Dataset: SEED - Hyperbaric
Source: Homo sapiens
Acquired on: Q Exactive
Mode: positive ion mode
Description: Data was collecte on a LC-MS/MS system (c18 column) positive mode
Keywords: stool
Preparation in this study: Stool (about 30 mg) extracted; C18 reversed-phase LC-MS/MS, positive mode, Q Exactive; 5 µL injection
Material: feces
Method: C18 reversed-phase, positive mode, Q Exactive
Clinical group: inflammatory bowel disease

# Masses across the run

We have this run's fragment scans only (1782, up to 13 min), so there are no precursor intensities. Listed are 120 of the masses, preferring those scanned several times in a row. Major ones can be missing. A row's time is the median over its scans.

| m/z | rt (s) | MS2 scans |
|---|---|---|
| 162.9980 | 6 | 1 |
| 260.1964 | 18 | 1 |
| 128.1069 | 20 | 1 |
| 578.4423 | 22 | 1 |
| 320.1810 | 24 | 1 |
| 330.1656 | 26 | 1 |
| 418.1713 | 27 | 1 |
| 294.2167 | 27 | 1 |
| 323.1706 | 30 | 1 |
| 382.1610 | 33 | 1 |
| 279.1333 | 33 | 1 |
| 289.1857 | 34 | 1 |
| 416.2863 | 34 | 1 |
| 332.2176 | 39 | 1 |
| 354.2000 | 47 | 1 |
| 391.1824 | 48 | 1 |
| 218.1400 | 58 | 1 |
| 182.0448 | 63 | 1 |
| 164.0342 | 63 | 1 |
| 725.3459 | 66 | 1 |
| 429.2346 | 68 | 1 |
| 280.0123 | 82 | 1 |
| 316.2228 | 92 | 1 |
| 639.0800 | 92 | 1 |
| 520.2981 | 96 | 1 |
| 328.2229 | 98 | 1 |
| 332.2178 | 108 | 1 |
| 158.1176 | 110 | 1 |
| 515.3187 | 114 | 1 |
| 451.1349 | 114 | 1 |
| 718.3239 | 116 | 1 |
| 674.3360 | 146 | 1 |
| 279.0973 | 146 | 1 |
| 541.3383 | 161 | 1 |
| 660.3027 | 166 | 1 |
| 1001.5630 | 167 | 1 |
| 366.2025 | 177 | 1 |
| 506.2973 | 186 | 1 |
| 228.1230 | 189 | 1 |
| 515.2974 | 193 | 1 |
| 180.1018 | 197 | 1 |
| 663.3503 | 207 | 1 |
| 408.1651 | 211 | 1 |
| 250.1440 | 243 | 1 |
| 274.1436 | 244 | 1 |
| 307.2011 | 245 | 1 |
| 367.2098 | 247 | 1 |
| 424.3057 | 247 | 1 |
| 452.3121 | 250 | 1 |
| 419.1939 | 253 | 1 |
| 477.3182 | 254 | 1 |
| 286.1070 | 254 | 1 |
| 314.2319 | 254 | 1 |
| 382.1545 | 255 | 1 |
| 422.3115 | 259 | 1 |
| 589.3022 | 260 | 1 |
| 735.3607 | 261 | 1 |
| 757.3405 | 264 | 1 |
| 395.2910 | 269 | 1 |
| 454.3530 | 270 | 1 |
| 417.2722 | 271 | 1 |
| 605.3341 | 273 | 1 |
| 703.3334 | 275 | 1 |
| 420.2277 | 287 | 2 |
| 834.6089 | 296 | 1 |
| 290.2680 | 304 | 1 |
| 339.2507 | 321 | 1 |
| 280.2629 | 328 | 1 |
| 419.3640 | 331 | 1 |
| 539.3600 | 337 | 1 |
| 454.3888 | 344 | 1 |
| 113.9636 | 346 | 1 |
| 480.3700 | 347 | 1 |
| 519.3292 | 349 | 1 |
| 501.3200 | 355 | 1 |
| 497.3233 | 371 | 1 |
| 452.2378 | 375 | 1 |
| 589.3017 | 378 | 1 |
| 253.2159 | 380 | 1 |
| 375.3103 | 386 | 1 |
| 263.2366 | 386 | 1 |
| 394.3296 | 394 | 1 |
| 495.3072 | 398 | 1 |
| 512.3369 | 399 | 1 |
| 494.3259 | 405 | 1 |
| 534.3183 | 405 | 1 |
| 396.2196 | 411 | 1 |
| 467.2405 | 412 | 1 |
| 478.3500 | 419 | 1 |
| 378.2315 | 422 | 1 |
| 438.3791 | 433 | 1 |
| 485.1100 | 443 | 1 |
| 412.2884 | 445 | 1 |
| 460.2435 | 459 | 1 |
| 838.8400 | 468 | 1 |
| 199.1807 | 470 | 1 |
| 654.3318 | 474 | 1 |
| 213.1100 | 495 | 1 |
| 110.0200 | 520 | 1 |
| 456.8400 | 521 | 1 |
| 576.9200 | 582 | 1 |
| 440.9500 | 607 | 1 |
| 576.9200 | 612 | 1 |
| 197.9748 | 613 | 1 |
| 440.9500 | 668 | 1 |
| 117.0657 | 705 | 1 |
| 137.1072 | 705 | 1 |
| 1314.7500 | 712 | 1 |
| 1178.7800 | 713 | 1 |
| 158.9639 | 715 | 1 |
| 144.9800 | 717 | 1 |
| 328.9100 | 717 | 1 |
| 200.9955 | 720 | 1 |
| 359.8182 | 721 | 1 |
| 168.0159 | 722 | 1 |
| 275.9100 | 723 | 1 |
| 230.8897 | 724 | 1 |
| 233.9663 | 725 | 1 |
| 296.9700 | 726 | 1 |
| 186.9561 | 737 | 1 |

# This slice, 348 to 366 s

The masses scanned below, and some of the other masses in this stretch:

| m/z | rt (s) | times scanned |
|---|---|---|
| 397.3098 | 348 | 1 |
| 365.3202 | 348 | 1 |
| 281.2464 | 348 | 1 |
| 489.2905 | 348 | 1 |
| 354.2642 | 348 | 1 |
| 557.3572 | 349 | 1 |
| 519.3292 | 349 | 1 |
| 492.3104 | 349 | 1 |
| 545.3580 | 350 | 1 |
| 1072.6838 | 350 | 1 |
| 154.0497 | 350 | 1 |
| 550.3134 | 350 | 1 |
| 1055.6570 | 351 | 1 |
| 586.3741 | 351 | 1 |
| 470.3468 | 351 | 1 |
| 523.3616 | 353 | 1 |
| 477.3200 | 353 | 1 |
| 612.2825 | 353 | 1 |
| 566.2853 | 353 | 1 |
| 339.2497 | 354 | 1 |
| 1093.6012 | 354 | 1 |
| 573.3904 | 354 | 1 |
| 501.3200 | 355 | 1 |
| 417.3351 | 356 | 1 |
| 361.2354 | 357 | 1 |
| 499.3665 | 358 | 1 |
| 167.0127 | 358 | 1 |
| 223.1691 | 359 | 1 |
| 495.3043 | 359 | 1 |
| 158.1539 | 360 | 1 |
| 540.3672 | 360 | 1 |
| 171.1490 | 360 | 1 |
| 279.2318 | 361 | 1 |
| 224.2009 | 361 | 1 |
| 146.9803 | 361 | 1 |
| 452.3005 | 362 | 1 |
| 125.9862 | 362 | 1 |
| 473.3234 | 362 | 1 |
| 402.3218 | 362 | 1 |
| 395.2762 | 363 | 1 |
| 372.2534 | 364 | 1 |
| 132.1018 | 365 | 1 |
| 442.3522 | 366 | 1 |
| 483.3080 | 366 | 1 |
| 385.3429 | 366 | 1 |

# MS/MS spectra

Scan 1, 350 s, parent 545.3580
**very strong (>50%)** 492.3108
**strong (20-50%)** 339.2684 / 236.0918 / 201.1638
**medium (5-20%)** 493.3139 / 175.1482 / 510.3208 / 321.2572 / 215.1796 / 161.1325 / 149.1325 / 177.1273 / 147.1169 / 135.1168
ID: Tentatively CC(CCC(=O)Nc1ccc(O)c(C(=O)O)c1)C1CCC2C3C(O)CC4CC(O)CCC4(C)C3CCC12C or a related isomer (C31H45NO6, [M+NH4]+). Estimated probability 0.51.
Structure candidates for C31H45NO6 [M+NH4]+, most likely first: CC(CCC(=O)Nc1ccc(O)c(C(=O)O)c1)C1CCC2C3C(O)CC4CC(O)CCC4(C)C3CCC12C, p=0.27 | something else, p=0.73
Annotated peaks: 135.1168 = C10H15+ | 147.1169 = C11H15+ | 149.1325 = C11H17+ | 161.1325 = C12H17+ | 175.1482 = C13H19+ | 177.1273 = C12H17O+ | 201.1638 = C15H21+ | 215.1796 = C16H23+ | 236.0918 = C12H14NO4+ | 321.2572 = C24H33+ | 339.2684 = C24H35O+ | 492.3108 = C31H42NO4+ (loss of 2 H2O + NH3) | 510.3208 = C31H44NO5+ (loss of H2O + NH3)

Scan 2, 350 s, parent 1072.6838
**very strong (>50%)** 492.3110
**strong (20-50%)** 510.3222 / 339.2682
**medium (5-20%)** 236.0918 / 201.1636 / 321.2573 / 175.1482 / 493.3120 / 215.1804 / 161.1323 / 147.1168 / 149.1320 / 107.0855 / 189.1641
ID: Elutes with scan 1, and the two masses fit one molecule, C31H45NO6, as [M+NH4]+ there and [2M+NH4]+ here. That would make the ion C62H94N3O12+.
Annotated peaks: 107.0855 = C8H11+ | 147.1168 = C11H15+ | 149.1320 = C11H17+ | 161.1323 = C12H17+ | 175.1482 = C13H19+ | 189.1641 = C14H21+ | 201.1636 = C15H21+ | 215.1804 = C16H23+ | 236.0918 = C12H14NO4+ | 321.2573 = C24H33+ | 339.2682 = C24H35O+ | 492.3110 = C31H42NO4+ | 510.3222 = C31H44NO5+

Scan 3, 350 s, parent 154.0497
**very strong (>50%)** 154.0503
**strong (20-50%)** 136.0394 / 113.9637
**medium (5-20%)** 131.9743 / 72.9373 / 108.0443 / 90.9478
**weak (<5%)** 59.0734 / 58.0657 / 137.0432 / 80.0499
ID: Tentatively 5-Aminosalicylic acid, Nc1ccc(O)c(C(=O)O)c1 or a related isomer (C7H7NO3, [M+H]+).

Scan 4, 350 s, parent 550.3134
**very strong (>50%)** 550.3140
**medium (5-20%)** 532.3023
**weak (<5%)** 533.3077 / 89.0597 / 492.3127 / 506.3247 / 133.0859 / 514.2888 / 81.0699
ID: Comes out with scan 1, and the two masses fit one molecule, C31H45NO6, as [M+NH4]+ there and [M+Na]+ here. The ion is then C31H45NNaO6+.
Structure candidates for C31H45NO6 [M+Na]+, most likely first: CC(CCC(=O)Nc1ccc(O)c(C(=O)O)c1)C1CCC2C3CCC4CC(O)CCC4(C)C3CC(O)C12C (in silico), p=0.14 | CC(CCC(=O)Nc1ccc(O)c(C(=O)O)c1)C1CCC2C3C(O)CC4CC(O)CCC4(C)C3CCC12C, p=0.10 | something else, p=0.76
Annotated peaks: 81.0699 = C6H9+ | 492.3127 = C31H42NO4+ | 506.3247 = C30H45NNaO4+ (loss of CO2) | 532.3023 = C31H43NNaO5+ (loss of H2O) | 550.3140 = precursor

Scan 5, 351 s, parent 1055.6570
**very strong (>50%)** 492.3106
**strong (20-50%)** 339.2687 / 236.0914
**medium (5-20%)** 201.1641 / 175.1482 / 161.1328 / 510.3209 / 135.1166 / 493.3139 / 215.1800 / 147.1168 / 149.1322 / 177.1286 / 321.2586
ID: Elutes with scan 1, and together they fit one molecule, C31H45NO6, as [M+NH4]+ there and [2M+H]+ here. So this ion is probably C62H91N2O12+.
Structure candidates for C31H45NO6 [2M+H]+, most likely first: CC(CCC(=O)Nc1ccc(O)c(C(=O)O)c1)C1CCC2C3CCC4CC(O)CCC4(C)C3CC(O)C12C (in silico), p=0.12 | CC(CCC(=O)Nc1ccc(O)c(C(=O)O)c1)C1CCC2C3C(O)CC4CC(O)CCC4(C)C3CCC12C, p=0.06 | CC(CCC(=O)c1ccc(O)c(C(=O)O)c1N)C1CCC2C3C(O)CC4CC(O)CCC4(C)C3CCC12C, p=0.04 | something else, p=0.78
Annotated peaks: 135.1166 = C10H15+ | 147.1168 = C11H15+ | 149.1322 = C11H17+ | 161.1328 = C12H17+ | 175.1482 = C13H19+ | 201.1641 = C15H21+ | 215.1800 = C16H23+ | 236.0914 = C12H14NO4+ | 321.2586 = C24H33+ | 339.2687 = C24H35O+ | 492.3106 = C31H42NO4+ | 510.3209 = C31H44NO5+

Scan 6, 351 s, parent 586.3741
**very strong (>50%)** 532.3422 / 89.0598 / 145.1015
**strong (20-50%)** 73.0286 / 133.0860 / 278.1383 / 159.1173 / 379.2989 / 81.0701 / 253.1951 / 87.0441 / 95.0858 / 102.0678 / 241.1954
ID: C34H52NO7+; most likely C34H51NO7 as [M+H]+. No structure assigned. Estimated probability 0.84. Class: Steroids and steroid derivatives.
Annotated peaks: 73.0286 = C3H5O2+ | 81.0701 = C6H9+ | 87.0441 = C4H7O2+ | 95.0858 = C7H11+ | 145.1015 = C11H13+ | 159.1173 = C12H15+ | 241.1954 = C18H25+ | 253.1951 = C19H25+ | 278.1383 = C15H20NO4+ | 379.2989 = C27H39O+ | 532.3422 = C34H46NO4+ (loss of 3 H2O)

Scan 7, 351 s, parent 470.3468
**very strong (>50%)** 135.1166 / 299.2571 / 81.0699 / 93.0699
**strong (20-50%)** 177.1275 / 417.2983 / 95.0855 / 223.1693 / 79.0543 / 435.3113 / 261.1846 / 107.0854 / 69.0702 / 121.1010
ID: Losses from the precursor: H2O + NH3 to 435.3113. Formula candidates: C26H48NO6+, score 0.83. If C26H48NO6+: peaks explained: 435.3113 C26H43O5+, 417.2983 C26H41O4+, 299.2571 C18H35O3+, 223.1693 C14H23O2+, 177.1275 C12H17O+, 135.1166 C10H15+, 121.1010 C9H13+, 107.0854 C8H11+, 95.0855 C7H11+, 93.0699 C7H9+, 81.0699 C6H9+, 79.0543 C6H7+, 69.0702 C5H9+. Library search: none.

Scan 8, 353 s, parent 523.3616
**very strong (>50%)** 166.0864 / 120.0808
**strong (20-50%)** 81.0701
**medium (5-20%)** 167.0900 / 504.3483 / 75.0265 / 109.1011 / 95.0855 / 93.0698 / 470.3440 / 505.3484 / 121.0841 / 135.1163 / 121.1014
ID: By mass alone: 135.1163 C10H15+, 121.1014 C9H13+, 120.0808 C8H10N+, 109.1011 C8H13+, 95.0855 C7H11+, 93.0698 C7H9+, 81.0701 C6H9+. Commonly read as 120.0808 (phenylalanine immonium), though other structures fit. Formula: undetermined. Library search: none.

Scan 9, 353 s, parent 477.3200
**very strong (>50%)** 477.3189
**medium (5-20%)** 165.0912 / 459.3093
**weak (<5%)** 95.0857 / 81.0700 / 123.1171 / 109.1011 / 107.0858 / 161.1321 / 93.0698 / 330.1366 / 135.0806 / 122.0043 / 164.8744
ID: Ion formula probably C28H45O6+. Estimated probability 0.61.
Annotated peaks: 81.0700 = C6H9+ | 93.0698 = C7H9+ | 95.0857 = C7H11+ | 107.0858 = C8H11+ | 109.1011 = C8H13+ | 123.1171 = C9H15+ | 135.0806 = C9H11O+ | 161.1321 = C12H17+ | 165.0912 = C10H13O2+ | 459.3093 = C28H43O5+ (loss of H2O) | 477.3189 = precursor

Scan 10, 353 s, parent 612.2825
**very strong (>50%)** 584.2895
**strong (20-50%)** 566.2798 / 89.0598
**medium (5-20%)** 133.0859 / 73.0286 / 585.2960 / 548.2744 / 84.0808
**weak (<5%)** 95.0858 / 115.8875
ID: Losses from the precursor: CO to 584.2895, CH2O2 to 566.2798. By mass alone: 133.0859 C6H13O3+, 89.0598 C4H9O2+, 84.0808 C5H10N+, 73.0286 C3H5O2+. Commonly read as 133.0859 (polyethylene glycol unit), 89.0598 (polyethylene glycol unit), though other structures fit. Formula candidates: C28H49NNaO8P2+, score 0.10. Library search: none.

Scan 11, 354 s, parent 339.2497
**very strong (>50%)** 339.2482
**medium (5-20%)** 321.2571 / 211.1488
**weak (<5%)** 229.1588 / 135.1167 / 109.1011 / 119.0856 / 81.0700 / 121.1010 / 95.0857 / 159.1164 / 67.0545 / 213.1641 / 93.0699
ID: By mass alone: 135.1167 C10H15+, 121.1010 C9H13+, 119.0856 C9H11+, 109.1011 C8H13+, 95.0857 C7H11+, 93.0699 C7H9+, 81.0700 C6H9+, 67.0545 C5H7+. Formula: undetermined. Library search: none.

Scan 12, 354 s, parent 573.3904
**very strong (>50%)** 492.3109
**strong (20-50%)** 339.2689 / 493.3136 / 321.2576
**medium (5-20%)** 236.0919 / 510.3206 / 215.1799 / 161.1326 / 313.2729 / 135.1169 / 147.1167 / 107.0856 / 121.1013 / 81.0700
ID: C33H53N2O6+; most likely C33H49NO6 as [M+NH4]+. No structure assigned. Estimated probability 0.74.
Annotated peaks: 81.0700 = C6H9+ | 107.0856 = C8H11+ | 121.1013 = C9H13+ | 135.1169 = C10H15+ | 147.1167 = C11H15+ | 161.1326 = C12H17+ | 215.1799 = C16H23+ | 236.0919 = C12H14NO4+ | 313.2729 = C19H37O3+ | 321.2576 = C24H33+ | 339.2689 = C24H35O+ | 492.3109 = C31H42NO4+ | 510.3206 = C31H44NO5+

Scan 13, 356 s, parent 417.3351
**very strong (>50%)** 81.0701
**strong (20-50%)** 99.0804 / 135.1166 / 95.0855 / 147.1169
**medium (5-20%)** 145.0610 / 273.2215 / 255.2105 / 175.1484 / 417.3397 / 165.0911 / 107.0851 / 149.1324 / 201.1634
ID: Ion formula C27H45O3+; adduct and structure open. Estimated probability 1.00.
Annotated peaks: 81.0701 = C6H9+ | 95.0855 = C7H11+ | 99.0804 = C6H11O+ | 107.0851 = C8H11+ | 135.1166 = C10H15+ | 147.1169 = C11H15+ | 149.1324 = C11H17+ | 165.0911 = C10H13O2+ | 175.1484 = C13H19+ | 201.1634 = C15H21+ | 255.2105 = C19H27+ | 273.2215 = C19H29O+ | 417.3397 = precursor

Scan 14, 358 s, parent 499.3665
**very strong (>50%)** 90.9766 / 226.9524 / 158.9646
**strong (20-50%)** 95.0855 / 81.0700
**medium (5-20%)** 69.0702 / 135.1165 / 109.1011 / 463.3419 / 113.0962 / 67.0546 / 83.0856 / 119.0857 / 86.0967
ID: By mass alone: 135.1165 C10H15+, 119.0857 C9H11+, 113.0962 C7H13O+, 109.1011 C8H13+, 95.0855 C7H11+, 86.0967 C5H12N+, 83.0856 C6H11+, 81.0700 C6H9+, 69.0702 C5H9+, 67.0546 C5H7+. Formula: undetermined. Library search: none.

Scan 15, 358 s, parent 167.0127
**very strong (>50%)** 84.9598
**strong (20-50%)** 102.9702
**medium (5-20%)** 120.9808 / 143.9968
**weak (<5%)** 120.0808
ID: Reads as inorganic or metal-containing ion. Estimated probability 0.80.

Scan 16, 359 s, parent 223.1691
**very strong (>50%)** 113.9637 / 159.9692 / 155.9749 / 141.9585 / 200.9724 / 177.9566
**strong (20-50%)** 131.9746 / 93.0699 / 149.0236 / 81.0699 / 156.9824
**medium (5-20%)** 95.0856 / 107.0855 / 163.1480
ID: C14H23O2+; most likely C14H22O2 as [M+H]+. No structure assigned. Much of the strong signal is not assigned to this ion.

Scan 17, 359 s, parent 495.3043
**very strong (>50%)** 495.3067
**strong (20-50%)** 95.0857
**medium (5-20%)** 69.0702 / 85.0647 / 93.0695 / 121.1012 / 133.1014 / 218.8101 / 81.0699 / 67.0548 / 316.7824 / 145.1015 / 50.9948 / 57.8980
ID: By mass alone: 145.1015 C11H13+, 133.1014 C10H13+, 121.1012 C9H13+, 95.0857 C7H11+, 93.0695 C7H9+, 81.0699 C6H9+, 69.0702 C5H9+, 67.0548 C5H7+. Formula candidates: C30H43N2O2S+, score 0.11. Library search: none.

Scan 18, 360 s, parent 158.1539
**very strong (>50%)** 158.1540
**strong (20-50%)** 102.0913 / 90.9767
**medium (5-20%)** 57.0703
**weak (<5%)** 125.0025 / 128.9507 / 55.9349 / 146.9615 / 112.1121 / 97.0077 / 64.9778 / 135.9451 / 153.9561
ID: C9H20NO+; most likely C9H19NO as [M+H]+. No structure assigned. Estimated probability 0.86.
Structure candidates for C9H19NO [M+H]+, most likely first: 3-methyl-N-(2-methylpropyl)butanamide, CC(C)CNC(=O)CC(C)C, p=0.06 | N-(2-methylpropyl)pentanamide, CCCCC(=O)NCC(C)C, p=0.06 | N,N-dibutylformamide, CCCCN(C=O)CCCC, p=0.05 | something else, p=0.83
Annotated peaks: 57.0703 = C4H9+ | 102.0913 = C5H12NO+ (loss of C4H8) | 112.1121 = C7H14N+ (loss of C2H6O) | 158.1540 = precursor

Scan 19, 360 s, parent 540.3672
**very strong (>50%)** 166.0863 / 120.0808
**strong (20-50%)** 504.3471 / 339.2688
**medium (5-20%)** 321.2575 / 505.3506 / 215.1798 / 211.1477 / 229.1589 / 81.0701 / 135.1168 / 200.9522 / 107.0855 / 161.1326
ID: Level 2: Phe-DCA | C33H49NO5 | [M+H]+ | CC(CCC(=O)NC(Cc1ccccc1)C(=O)O)C1CCC2C3CCC4CC(O)CCC4(C)C3CC(O)C12C Alternative with the same formula: Phe-HDCA (CC(CCC(=O)NC(Cc1ccccc1)C(=O)O)C1CCC2C3CC(O)C4CC(O)CCC4(C)C3CCC12C).
Annotated peaks: 81.0701 = C6H9+ | 107.0855 = C8H11+ | 120.0808 = C8H10N+ | 135.1168 = C10H15+ | 161.1326 = C12H17+ | 166.0863 = C9H12NO2+ | 211.1477 = C16H19+ | 215.1798 = C16H23+ | 229.1589 = C16H21O+ | 321.2575 = C24H33+ | 339.2688 = C24H35O+ | 504.3471 = C33H46NO3+ (loss of 2 H2O)

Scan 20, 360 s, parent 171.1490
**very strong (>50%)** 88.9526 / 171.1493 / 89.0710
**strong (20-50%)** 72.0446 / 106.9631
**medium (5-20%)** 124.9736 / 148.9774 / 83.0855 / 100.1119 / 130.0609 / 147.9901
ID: C9H19N2O+; most likely C9H18N2O as [M+H]+. No structure assigned.

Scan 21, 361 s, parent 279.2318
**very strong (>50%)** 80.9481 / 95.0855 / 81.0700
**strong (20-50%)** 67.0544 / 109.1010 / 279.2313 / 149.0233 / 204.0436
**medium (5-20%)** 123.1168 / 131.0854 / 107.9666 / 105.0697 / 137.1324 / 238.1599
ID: Ion formula probably C18H31O2+. Estimated probability 0.86.
Annotated peaks: 67.0544 = C5H7+ | 81.0700 = C6H9+ | 95.0855 = C7H11+ | 105.0697 = C8H9+ | 109.1010 = C8H13+ | 123.1168 = C9H15+ | 131.0854 = C10H11+ | 137.1324 = C10H17+ | 279.2313 = precursor

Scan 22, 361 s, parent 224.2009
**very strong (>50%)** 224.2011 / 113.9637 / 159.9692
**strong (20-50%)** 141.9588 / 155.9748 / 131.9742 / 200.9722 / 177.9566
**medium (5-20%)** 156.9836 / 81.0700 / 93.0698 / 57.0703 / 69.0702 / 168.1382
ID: Ion formula C14H26NO+; adduct and structure open. Much of the strong signal is not assigned to this ion.

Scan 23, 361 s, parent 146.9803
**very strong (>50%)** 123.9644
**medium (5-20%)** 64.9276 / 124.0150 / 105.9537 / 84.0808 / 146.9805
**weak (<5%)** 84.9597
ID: Reads as inorganic or metal-containing ion. A better scan would help confirm this. Estimated probability 0.78.

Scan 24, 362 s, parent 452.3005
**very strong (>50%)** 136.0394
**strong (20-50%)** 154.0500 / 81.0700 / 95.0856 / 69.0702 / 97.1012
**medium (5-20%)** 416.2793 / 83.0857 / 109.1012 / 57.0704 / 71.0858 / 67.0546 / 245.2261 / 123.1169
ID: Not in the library, but it fragments like a known compound (CC(CCC(=O)O)C1CCC2C3C(O)CC4CC(Nc5c(O)cccc5C(=O)O)CCC4(C)C3CCC12C) offset by -76.0313 = -C6H4. Likely C25H41NO6, observed as [M+H]+. The formula is firmer than the structure.
Annotated peaks: 57.0704 = C4H9+ | 67.0546 = C5H7+ | 69.0702 = C5H9+ | 71.0858 = C5H11+ | 81.0700 = C6H9+ | 83.0857 = C6H11+ | 95.0856 = C7H11+ | 97.1012 = C7H13+ | 109.1012 = C8H13+ | 136.0394 = C7H6NO2+ | 154.0500 = C7H8NO3+ | 245.2261 = C18H29+

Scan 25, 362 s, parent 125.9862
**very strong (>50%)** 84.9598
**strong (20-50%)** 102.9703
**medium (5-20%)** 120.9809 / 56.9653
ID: Reads as calcium adduct ion (CaC3H4NO2+). Estimated probability 0.65.

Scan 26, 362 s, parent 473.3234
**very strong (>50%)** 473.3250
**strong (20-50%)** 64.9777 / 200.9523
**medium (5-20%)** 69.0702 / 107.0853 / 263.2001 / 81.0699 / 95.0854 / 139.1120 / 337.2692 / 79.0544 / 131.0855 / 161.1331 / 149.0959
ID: By mass alone: 161.1331 C12H17+, 139.1120 C9H15O+, 131.0855 C10H11+, 107.0853 C8H11+, 95.0854 C7H11+, 81.0699 C6H9+, 79.0544 C6H7+, 69.0702 C5H9+. Formula: undetermined. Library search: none.

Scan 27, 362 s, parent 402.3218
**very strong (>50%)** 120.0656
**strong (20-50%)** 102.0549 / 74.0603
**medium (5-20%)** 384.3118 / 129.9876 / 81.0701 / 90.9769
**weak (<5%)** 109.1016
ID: C22H44NO5+; most likely C22H43NO5 as [M+H]+. No structure assigned. Estimated probability 0.97.
Structure candidates for C22H43NO5 [M+H]+, most likely first: CCCCCCC(O)CCCCCCCCCCC(=O)NC(C(=O)O)C(C)O (in silico), p=0.17 | CCCCCCC(O)CCCCCCCCCCC(=O)NC(CCO)C(=O)O (in silico), p=0.03 | something else, p=0.80
Annotated peaks: 74.0603 = C3H8NO+ | 81.0701 = C6H9+ | 102.0549 = C4H8NO2+ | 109.1016 = C8H13+ | 120.0656 = C4H10NO3+ | 384.3118 = C22H42NO4+ (loss of H2O)

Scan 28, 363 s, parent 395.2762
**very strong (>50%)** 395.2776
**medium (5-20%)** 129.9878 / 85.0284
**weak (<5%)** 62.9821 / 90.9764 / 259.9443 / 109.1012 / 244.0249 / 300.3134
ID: By mass alone: 109.1012 C8H13+, 85.0284 C4H5O2+. Formula: undetermined. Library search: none.

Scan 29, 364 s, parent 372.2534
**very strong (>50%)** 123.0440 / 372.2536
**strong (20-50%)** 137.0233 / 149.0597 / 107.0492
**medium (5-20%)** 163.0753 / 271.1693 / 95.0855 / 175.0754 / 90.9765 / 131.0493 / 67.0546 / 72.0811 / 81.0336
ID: C23H34NO3+; most likely C23H33NO3 as [M+H]+. No structure assigned. Estimated probability 0.98.
Structure candidates for C23H33NO3 [M+H]+, most likely first: CC(C)CNC(=O)C=CC=CCCCCCCC=Cc1ccc(O)c(O)c1 (in silico), p=0.18 | CC(C)CNC(=O)C=CCCCCCCCC=Cc1ccc2c(c1)OCO2, p=0.03 | something else, p=0.79
Annotated peaks: 67.0546 = C5H7+ | 72.0811 = C4H10N+ | 81.0336 = C5H5O+ | 95.0855 = C7H11+ | 107.0492 = C7H7O+ | 123.0440 = C7H7O2+ | 131.0493 = C9H7O+ | 137.0233 = C7H5O3+ | 149.0597 = C9H9O2+ | 163.0753 = C10H11O2+ | 175.0754 = C11H11O2+ | 271.1693 = C18H23O2+ | 372.2536 = precursor

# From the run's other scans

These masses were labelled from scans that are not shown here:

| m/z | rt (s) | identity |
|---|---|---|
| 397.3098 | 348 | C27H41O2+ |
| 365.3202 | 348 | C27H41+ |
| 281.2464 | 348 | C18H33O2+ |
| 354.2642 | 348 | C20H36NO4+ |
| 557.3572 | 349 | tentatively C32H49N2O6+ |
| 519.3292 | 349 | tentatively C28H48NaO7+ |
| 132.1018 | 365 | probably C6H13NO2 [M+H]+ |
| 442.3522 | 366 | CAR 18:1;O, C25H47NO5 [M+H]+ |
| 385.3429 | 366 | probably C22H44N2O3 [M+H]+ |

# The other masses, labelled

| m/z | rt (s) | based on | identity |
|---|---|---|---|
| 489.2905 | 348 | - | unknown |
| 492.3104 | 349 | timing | probably [M+H-2H2O]+ of the molecule that gives 545.3580 (C31H45NO6) |
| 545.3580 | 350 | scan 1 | tentatively CC(CCC(=O)Nc1ccc(O)c(C(=O)O)c1)C1CCC2C3C(O)CC4CC(O)CCC4(C)C3CCC12C or an isomer, C31H45NO6 [M+NH4]+ |
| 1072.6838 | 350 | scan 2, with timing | probably [2M+NH4]+ of the molecule that gives 545.3580 (C31H45NO6) |
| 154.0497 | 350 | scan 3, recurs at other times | tentatively 5-Aminosalicylic acid or an isomer, C7H7NO3 [M+H]+ (perhaps background, or a peak's tail) |
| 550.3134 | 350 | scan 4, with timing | probably [M+Na]+ of the molecule that gives 545.3580 (C31H45NO6) |
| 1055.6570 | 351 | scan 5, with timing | probably [2M+H]+ of the molecule that gives 545.3580 (C31H45NO6) |
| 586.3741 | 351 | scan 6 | probably C34H51NO7 [M+H]+ |
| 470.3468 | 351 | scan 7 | unknown |
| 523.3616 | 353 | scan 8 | unknown |
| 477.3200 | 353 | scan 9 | tentatively C28H45O6+ |
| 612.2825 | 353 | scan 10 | unknown |
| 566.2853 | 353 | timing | probably [M+K]+ of the molecule that gives 545.3580 (C31H45NO6) |
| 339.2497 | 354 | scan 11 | unknown |
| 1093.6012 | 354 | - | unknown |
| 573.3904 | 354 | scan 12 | probably C33H49NO6 [M+NH4]+ |
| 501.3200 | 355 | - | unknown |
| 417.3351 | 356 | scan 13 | C27H45O3+ |
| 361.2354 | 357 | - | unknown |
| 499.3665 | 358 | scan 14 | unknown |
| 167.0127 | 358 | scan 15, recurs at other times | probably an inorganic or metal-containing ion (perhaps background, or a peak's tail) |
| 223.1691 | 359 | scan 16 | probably C14H22O2 [M+H]+ (the spectrum may be mixed) |
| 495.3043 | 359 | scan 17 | unknown |
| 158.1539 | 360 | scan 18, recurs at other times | probably C9H19NO [M+H]+ (perhaps background, or a peak's tail) |
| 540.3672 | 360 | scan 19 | putatively Phe-DCA or an isomer, C33H49NO5 [M+H]+ |
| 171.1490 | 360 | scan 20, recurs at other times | probably C9H18N2O [M+H]+ (perhaps background, or a peak's tail) |
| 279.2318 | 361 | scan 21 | tentatively C18H31O2+ |
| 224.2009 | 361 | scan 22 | probably C14H26NO+ (the spectrum may be mixed) |
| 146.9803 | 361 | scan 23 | probably an inorganic or metal-containing ion |
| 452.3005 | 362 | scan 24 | probably C25H41NO6 [M+H]+ |
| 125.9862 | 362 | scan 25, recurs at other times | probably a calcium adduct ion (perhaps background, or a peak's tail) |
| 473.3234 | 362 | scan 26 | unknown |
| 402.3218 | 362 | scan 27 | probably C22H43NO5 [M+H]+ |
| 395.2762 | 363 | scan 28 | unknown |
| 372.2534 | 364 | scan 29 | probably C23H33NO3 [M+H]+ |
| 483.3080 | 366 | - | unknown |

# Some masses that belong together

- At 350 s, 6 masses probably come from one molecule, tentatively CC(CCC(=O)Nc1ccc(O)c(C(=O)O)c1)C1CCC2C3C(O)CC4CC(O)CCC4(C)C3CCC12C or an isomer (C31H45NO6): 545.3580 [M+NH4]+, 550.3134 [M+Na]+, 566.2853 [M+K]+, 492.3104 [M+H-2H2O]+, 1055.6570 [2M+H]+ and 1072.6838 [2M+NH4]+.